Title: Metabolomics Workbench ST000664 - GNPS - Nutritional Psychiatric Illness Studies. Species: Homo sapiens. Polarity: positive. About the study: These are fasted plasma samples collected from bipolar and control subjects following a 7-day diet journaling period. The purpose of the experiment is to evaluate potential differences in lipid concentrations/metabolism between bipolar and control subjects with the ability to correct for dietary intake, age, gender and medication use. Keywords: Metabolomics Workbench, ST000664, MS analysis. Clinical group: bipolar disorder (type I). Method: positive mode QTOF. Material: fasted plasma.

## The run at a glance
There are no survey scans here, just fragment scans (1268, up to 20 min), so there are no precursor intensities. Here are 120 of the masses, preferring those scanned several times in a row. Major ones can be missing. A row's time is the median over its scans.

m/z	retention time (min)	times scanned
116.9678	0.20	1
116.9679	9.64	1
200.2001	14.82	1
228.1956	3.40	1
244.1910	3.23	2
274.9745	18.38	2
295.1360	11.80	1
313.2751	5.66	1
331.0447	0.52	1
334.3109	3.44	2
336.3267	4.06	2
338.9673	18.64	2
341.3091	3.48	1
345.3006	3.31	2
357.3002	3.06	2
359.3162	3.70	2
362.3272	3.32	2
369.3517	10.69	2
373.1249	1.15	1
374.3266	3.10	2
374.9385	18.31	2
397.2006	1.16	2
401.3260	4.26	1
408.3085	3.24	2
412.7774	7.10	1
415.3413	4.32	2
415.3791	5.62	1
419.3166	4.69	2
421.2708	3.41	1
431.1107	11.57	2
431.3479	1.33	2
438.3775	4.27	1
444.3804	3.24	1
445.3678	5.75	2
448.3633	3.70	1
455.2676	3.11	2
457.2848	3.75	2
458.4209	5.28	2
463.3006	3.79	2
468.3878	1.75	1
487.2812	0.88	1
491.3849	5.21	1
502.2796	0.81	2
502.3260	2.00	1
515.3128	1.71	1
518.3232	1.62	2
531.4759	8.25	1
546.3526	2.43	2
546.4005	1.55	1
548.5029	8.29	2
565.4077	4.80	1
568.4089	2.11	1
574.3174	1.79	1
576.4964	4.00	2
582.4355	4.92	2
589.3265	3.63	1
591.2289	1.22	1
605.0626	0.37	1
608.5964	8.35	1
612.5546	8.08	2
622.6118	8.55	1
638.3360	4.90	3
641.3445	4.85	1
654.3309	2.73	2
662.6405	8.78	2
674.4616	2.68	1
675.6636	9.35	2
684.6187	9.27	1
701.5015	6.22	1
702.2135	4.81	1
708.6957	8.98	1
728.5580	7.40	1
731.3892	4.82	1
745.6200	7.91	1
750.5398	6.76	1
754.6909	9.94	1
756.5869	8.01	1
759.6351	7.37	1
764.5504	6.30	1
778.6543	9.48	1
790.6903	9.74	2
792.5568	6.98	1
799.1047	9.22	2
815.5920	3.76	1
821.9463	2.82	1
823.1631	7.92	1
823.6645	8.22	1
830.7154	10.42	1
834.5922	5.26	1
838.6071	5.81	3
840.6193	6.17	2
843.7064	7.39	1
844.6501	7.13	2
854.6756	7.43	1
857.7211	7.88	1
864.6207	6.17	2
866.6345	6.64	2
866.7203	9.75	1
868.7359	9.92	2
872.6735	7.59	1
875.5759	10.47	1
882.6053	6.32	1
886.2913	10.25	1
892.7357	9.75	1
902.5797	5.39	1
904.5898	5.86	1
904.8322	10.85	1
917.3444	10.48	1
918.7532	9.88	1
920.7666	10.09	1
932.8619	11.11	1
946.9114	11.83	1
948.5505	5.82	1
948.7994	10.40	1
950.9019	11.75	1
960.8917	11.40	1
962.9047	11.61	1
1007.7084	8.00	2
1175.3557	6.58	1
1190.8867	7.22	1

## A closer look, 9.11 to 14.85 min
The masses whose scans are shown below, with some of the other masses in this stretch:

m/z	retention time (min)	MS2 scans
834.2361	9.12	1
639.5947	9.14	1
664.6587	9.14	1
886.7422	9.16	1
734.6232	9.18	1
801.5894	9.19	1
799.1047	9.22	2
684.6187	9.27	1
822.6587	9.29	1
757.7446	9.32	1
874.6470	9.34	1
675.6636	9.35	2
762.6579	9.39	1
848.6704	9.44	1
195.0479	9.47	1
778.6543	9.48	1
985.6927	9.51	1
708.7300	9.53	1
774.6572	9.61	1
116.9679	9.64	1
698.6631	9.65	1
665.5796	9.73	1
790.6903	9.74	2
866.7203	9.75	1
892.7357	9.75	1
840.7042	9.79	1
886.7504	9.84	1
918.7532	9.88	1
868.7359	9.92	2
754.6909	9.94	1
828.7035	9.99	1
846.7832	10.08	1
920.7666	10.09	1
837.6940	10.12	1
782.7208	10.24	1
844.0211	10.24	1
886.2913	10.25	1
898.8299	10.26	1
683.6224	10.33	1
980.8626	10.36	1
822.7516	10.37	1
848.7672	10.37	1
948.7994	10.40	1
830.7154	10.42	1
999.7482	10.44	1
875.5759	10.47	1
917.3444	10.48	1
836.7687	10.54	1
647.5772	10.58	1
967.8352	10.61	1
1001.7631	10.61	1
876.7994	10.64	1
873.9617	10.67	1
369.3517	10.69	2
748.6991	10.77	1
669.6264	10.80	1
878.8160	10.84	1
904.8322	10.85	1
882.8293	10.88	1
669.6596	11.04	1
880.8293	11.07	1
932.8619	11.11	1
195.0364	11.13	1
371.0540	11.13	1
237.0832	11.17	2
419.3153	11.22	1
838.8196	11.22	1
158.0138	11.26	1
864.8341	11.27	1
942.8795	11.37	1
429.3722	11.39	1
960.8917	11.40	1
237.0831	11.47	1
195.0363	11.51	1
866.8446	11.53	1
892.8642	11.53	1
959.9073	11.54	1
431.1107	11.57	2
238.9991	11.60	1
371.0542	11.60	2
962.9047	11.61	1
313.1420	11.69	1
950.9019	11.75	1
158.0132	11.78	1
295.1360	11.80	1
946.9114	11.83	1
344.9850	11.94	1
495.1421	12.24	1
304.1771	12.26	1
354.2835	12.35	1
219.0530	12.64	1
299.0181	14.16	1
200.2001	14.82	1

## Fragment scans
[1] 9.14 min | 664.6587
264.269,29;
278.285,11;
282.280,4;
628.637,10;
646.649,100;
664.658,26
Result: Likely formula C43H85NO3 ([M+H]+, ion C43H86NO3+).
Peak assignments:
664.658: C43H86NO3+ precursor
646.649: C43H84NO2+ (loss of H2O)
628.637: C43H82NO+ (loss of 2 H2O)
282.280: C18H36NO+
278.285: C19H36N+
264.269: C18H34N+

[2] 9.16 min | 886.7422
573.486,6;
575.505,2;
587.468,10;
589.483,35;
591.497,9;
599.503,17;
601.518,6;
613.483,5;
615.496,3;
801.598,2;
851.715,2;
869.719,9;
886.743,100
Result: Best ion formula, uncertain: C55H100NO7+.
Peak assignments:
886.743: C55H100NO7+ precursor
869.719: C55H97O7+ (loss of NH3)
851.715: C55H95O6+ (loss of H2O + NH3)
615.496: C39H67O5+
613.483: C39H65O5+
601.518: C39H69O4+
599.503: C39H67O4+
591.497: C37H67O5+
589.483: C37H65O5+
587.468: C37H63O5+
575.505: C37H67O4+
573.486: C37H65O4+

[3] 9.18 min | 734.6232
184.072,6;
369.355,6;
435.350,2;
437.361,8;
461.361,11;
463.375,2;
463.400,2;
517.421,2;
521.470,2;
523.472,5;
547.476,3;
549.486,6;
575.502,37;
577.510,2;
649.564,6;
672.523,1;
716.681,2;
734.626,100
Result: triacylglycerol; TG 42:3; C45H80O6; [M+NH4]+.
Peak assignments:
734.626: C45H84NO6+ precursor
575.502: C37H67O4+
549.486: C35H65O4+
547.476: C35H63O4+
523.472: C33H63O4+
463.400: C26H55O6+
461.361: C29H49O4+
437.361: C27H49O4+
435.350: C27H47O4+
369.355: C27H45+

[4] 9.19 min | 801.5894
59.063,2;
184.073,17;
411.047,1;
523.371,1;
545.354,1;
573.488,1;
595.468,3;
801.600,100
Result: Likely the lipid SM 42:8;O2 (C47H81N2O6P, [M+H]+).
Peak assignments:
801.600: C47H82N2O6P+ precursor
545.354: C31H50N2O4P+
184.073: C5H15NO4P+

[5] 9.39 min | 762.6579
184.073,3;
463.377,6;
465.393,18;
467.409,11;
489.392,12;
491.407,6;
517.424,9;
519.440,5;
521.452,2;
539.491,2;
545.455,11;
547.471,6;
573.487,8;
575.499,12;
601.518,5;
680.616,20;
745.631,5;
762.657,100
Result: Ion formula C47H88NO6+; adduct and structure open. Class: Glycerolipids.
Peak assignments:
762.657: C47H88NO6+ precursor
745.631: C47H85O6+ (loss of NH3)
680.616: C42H82NO5+ (loss of C5H6O)
601.518: C39H69O4+
573.487: C37H65O4+
547.471: C35H63O4+
545.455: C35H61O4+
519.440: C33H59O4+
517.424: C33H57O4+
491.407: C31H55O4+
489.392: C31H53O4+
467.409: C29H55O4+
465.393: C29H53O4+
463.377: C29H51O4+

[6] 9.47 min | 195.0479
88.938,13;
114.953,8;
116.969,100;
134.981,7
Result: Reads as inorganic or metal-containing ion.

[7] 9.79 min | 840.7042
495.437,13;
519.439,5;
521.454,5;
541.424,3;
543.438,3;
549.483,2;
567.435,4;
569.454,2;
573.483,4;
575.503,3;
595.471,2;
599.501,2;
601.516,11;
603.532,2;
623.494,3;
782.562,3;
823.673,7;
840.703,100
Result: Ion formula C53H94NO6+; adduct and structure open. Class: Glycerolipids.
Peak assignments:
840.703: C53H94NO6+ precursor
603.532: C39H71O4+
601.516: C39H69O4+
599.501: C39H67O4+
595.471: C39H63O4+
575.503: C37H67O4+
569.454: C37H61O4+
543.438: C35H59O4+
541.424: C35H57O4+
521.454: C33H61O4+
519.439: C33H59O4+

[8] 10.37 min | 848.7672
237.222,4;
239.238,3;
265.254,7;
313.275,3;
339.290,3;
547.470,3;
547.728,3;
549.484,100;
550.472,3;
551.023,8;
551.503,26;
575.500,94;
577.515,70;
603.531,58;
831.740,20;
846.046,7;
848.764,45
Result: Best ion formula, uncertain: C53H100NO6+. What was isolated is the M+2 isotope of that ion.

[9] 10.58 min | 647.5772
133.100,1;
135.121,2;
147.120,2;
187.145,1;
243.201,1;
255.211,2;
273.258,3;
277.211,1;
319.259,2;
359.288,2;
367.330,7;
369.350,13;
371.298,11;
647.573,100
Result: Likely the lipid CE 18:3 (C45H74O2, [M+H]+).
Peak assignments:
647.573: C45H75O2+ precursor
371.298: C25H39O2+
369.350: C27H45+
273.258: C20H33+
255.211: C19H27+
133.100: C10H13+

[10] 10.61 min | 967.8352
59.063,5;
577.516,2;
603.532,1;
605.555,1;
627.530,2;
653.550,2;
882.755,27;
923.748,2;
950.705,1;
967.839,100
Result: Best ion formula, uncertain: C61H111N2O6+. This ion alone may not settle the call.
Peak assignments:
967.839: C61H111N2O6+ precursor
882.755: C56H100NO6+ (loss of C5H11N)
627.530: C36H71N2O6+

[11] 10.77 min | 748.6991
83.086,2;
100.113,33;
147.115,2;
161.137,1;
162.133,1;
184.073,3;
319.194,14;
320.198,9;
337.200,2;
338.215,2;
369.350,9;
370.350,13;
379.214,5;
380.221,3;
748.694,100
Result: Best ion formula, uncertain: C51H90NO2+.
Peak assignments:
748.694: C51H90NO2+ precursor
370.350: C26H44N+
369.350: C27H45+
83.086: C6H11+

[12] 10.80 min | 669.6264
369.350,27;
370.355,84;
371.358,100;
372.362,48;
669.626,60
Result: Tentative formulas, best first: C44H81N2O2+, score 0.63.

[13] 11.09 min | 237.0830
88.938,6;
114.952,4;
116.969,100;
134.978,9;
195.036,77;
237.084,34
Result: Reads as inorganic or metal-containing ion.

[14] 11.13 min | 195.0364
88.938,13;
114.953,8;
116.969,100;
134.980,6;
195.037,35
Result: Reads as inorganic or metal-containing ion.

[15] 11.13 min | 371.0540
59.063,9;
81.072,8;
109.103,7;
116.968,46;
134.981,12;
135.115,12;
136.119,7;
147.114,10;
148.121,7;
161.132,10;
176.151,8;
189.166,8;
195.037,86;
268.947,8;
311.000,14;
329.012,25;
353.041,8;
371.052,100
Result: Reads as metal adduct ion. This scan alone may not settle the call.

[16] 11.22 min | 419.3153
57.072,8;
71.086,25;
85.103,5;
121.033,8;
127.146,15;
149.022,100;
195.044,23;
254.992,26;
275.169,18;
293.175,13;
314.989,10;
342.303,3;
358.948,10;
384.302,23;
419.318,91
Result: Likely formula C26H42O4 ([M+H]+, ion C26H43O4+).

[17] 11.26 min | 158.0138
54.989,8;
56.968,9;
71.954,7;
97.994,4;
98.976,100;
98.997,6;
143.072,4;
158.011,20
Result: Reads as inorganic or metal-containing ion.

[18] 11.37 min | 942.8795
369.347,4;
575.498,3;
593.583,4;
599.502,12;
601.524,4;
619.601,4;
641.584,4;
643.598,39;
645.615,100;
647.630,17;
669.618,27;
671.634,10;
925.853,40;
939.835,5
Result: Best ion formula, uncertain: C61H116NO5+.
Peak assignments:
925.853: C61H113O5+ (loss of NH3)
671.634: C45H83O3+
669.618: C45H81O3+
647.630: C43H83O3+
645.615: C43H81O3+
641.584: C43H77O3+
619.601: C41H79O3+

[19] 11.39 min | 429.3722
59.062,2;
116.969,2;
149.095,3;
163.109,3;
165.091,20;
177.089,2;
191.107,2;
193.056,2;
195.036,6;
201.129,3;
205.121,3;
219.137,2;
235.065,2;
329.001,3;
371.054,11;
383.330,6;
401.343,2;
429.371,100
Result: Likely formula C29H48O2 ([M+H]+, ion C29H49O2+).
Ranked candidates for C29H48O2 [M+H]+:
Cc1c(C)c2c(c(C)c1O)CCC(C)(C=CCC(C)CCCC(C)CCCC(C)C)O2 (25%)
C=C(C)C(CCC(C)CCCC(C)C)CCC1(C)CCc2c(C)c(O)c(C)c(C)c2O1 (3%)
none of these (72%)
Peak assignments:
429.371: C29H49O2+ precursor
401.343: C27H45O2+ (loss of C2H4)
383.330: C27H43O+ (loss of C2H6O)
219.137: C14H19O2+
201.129: C14H17O+
191.107: C12H15O2+
165.091: C10H13O2+
149.095: C10H13O+

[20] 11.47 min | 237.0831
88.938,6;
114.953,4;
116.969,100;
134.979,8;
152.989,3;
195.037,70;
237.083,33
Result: Reads as inorganic or metal-containing ion.

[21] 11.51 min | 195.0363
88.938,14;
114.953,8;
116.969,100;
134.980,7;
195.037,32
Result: Reads as inorganic or metal-containing ion.

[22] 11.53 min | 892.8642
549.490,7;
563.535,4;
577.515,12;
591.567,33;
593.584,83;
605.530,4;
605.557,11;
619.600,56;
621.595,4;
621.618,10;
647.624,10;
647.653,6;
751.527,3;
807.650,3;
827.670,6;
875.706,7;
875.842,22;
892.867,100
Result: Best ion formula, uncertain: C57H114NO5+.
Peak assignments:
892.867: C57H114NO5+ precursor
875.842: C57H111O5+ (loss of NH3)
621.618: C41H81O3+
619.600: C41H79O3+
593.584: C39H77O3+

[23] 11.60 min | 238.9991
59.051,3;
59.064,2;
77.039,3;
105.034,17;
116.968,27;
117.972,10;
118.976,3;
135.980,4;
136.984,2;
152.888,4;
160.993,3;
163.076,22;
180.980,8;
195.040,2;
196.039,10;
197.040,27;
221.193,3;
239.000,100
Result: Unknown.

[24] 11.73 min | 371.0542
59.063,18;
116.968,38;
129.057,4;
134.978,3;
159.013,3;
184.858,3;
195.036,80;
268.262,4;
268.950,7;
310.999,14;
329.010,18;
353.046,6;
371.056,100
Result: Reads as metal adduct ion. This scan alone may not settle the call.

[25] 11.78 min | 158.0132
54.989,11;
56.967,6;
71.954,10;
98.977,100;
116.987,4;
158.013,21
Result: Reads as inorganic or metal-containing ion.

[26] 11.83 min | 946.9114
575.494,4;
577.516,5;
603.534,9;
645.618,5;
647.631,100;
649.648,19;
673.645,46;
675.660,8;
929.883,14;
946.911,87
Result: Best ion formula, uncertain: C61H120NO5+.
Peak assignments:
946.911: C61H120NO5+ precursor
673.645: C45H85O3+
649.648: C43H85O3+
647.631: C43H83O3+
645.618: C43H81O3+

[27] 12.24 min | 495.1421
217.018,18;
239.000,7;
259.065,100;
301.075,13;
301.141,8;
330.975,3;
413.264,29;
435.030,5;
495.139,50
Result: Tentative formulas, best first: C22H27N2O9S+, score 0.08.

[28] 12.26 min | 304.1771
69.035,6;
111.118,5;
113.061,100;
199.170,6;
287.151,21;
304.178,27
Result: Best ion formula, uncertain: C14H26NO6+.
Peak assignments:
304.178: C14H26NO6+ precursor
287.151: C14H23O6+ (loss of NH3)
199.170: C12H23O2+
113.061: C6H9O2+
111.118: C8H15+

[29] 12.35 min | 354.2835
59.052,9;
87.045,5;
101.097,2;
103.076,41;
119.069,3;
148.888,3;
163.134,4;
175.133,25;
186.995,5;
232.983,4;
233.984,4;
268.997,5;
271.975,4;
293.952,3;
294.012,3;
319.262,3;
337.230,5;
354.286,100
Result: Small ions: 119.069 C5H11O3+, 103.076 C5H11O2+, 101.097 C6H13O+, 87.045 C4H7O2+.

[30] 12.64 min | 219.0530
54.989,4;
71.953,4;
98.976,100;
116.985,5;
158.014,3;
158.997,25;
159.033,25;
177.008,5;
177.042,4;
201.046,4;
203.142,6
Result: Reads as metal adduct ion.

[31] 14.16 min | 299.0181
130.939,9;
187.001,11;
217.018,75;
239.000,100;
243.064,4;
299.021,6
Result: Tentative formulas, best first: C10H12NaO7S+, score 0.22. Losses from the precursor: C2H4O2 to 239.000.

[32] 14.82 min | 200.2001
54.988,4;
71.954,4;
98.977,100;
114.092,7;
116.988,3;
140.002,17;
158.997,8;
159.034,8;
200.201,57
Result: Best ion formula, uncertain: C12H26NO+. This spectrum alone may not be enough to confirm it. Some main peaks are unassigned, so the spectrum may be mixed.

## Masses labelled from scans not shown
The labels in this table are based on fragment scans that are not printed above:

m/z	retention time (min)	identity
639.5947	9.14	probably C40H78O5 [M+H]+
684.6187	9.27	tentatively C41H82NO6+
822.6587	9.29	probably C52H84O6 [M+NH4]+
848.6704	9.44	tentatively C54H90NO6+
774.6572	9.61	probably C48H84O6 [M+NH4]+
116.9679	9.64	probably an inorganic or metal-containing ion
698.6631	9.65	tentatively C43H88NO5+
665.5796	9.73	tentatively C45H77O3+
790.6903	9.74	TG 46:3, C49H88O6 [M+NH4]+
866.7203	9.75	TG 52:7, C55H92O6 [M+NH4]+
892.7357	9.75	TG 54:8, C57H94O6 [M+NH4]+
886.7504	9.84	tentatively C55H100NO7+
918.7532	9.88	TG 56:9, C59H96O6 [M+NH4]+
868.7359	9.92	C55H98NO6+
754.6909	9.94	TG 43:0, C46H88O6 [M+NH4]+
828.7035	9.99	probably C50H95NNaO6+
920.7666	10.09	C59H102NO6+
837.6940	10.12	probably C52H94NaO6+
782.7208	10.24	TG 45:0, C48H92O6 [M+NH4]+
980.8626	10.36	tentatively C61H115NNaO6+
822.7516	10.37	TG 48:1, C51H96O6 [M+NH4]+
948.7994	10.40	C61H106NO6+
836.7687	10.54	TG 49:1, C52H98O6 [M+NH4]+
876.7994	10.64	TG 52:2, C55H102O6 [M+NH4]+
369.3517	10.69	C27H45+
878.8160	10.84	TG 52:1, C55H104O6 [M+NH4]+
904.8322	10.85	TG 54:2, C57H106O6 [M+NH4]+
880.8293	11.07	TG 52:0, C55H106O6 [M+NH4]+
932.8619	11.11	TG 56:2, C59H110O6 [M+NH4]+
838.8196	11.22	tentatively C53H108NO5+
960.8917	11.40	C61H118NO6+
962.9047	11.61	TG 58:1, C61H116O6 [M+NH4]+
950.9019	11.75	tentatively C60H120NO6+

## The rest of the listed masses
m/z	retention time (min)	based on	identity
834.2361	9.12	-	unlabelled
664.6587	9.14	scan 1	probably C43H85NO3 [M+H]+
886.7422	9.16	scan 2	tentatively C55H100NO7+
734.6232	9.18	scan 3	TG 42:3, C45H80O6 [M+NH4]+
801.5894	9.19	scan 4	likely SM 42:8;O2, C47H81N2O6P [M+H]+
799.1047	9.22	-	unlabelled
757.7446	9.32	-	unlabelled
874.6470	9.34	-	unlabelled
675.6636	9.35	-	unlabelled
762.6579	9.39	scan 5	C47H88NO6+
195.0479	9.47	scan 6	probably an inorganic or metal-containing ion
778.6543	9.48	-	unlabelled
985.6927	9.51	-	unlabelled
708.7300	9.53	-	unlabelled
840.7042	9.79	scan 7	C53H94NO6+
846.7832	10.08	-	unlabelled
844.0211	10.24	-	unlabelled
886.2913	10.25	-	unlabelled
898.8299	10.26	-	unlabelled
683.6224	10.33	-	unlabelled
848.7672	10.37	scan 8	perhaps an isotope peak of C53H100NO6+
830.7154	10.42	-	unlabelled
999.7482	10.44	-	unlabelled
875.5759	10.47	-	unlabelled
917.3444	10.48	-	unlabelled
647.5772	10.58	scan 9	likely CE 18:3, C45H74O2 [M+H]+
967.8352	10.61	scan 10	tentatively C61H111N2O6+
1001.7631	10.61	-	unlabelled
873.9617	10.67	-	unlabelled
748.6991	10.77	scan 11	tentatively C51H90NO2+
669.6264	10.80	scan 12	unlabelled
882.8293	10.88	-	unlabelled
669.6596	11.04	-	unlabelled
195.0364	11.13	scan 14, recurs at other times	probably an inorganic or metal-containing ion (perhaps background, or a peak's tail)
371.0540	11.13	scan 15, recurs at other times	probably a metal adduct ion (perhaps background, or a peak's tail)
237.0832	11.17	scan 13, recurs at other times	probably an inorganic or metal-containing ion (perhaps background, or a peak's tail)
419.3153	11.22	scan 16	probably C26H42O4 [M+H]+
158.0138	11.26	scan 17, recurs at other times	probably an inorganic or metal-containing ion (perhaps background, or a peak's tail)
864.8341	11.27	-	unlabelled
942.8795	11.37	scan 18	tentatively C61H116NO5+
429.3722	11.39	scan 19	probably C29H48O2 [M+H]+
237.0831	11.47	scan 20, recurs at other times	probably an inorganic or metal-containing ion (perhaps background, or a peak's tail)
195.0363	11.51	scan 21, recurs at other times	probably an inorganic or metal-containing ion (perhaps background, or a peak's tail)
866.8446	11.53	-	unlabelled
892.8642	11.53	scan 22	tentatively C57H114NO5+
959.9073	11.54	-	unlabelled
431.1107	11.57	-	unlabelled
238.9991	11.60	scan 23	unlabelled
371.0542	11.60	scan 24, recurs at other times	probably a metal adduct ion (perhaps background, or a peak's tail)
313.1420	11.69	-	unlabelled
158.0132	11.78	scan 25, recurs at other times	probably an inorganic or metal-containing ion (perhaps background, or a peak's tail)
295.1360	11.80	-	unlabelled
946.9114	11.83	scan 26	tentatively C61H120NO5+
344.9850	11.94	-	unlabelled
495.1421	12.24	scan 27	unlabelled
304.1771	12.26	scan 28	tentatively C14H26NO6+
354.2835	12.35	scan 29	unlabelled
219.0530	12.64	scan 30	probably a metal adduct ion
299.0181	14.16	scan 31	unlabelled
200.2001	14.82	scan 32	tentatively C12H26NO+ (the spectrum may be mixed)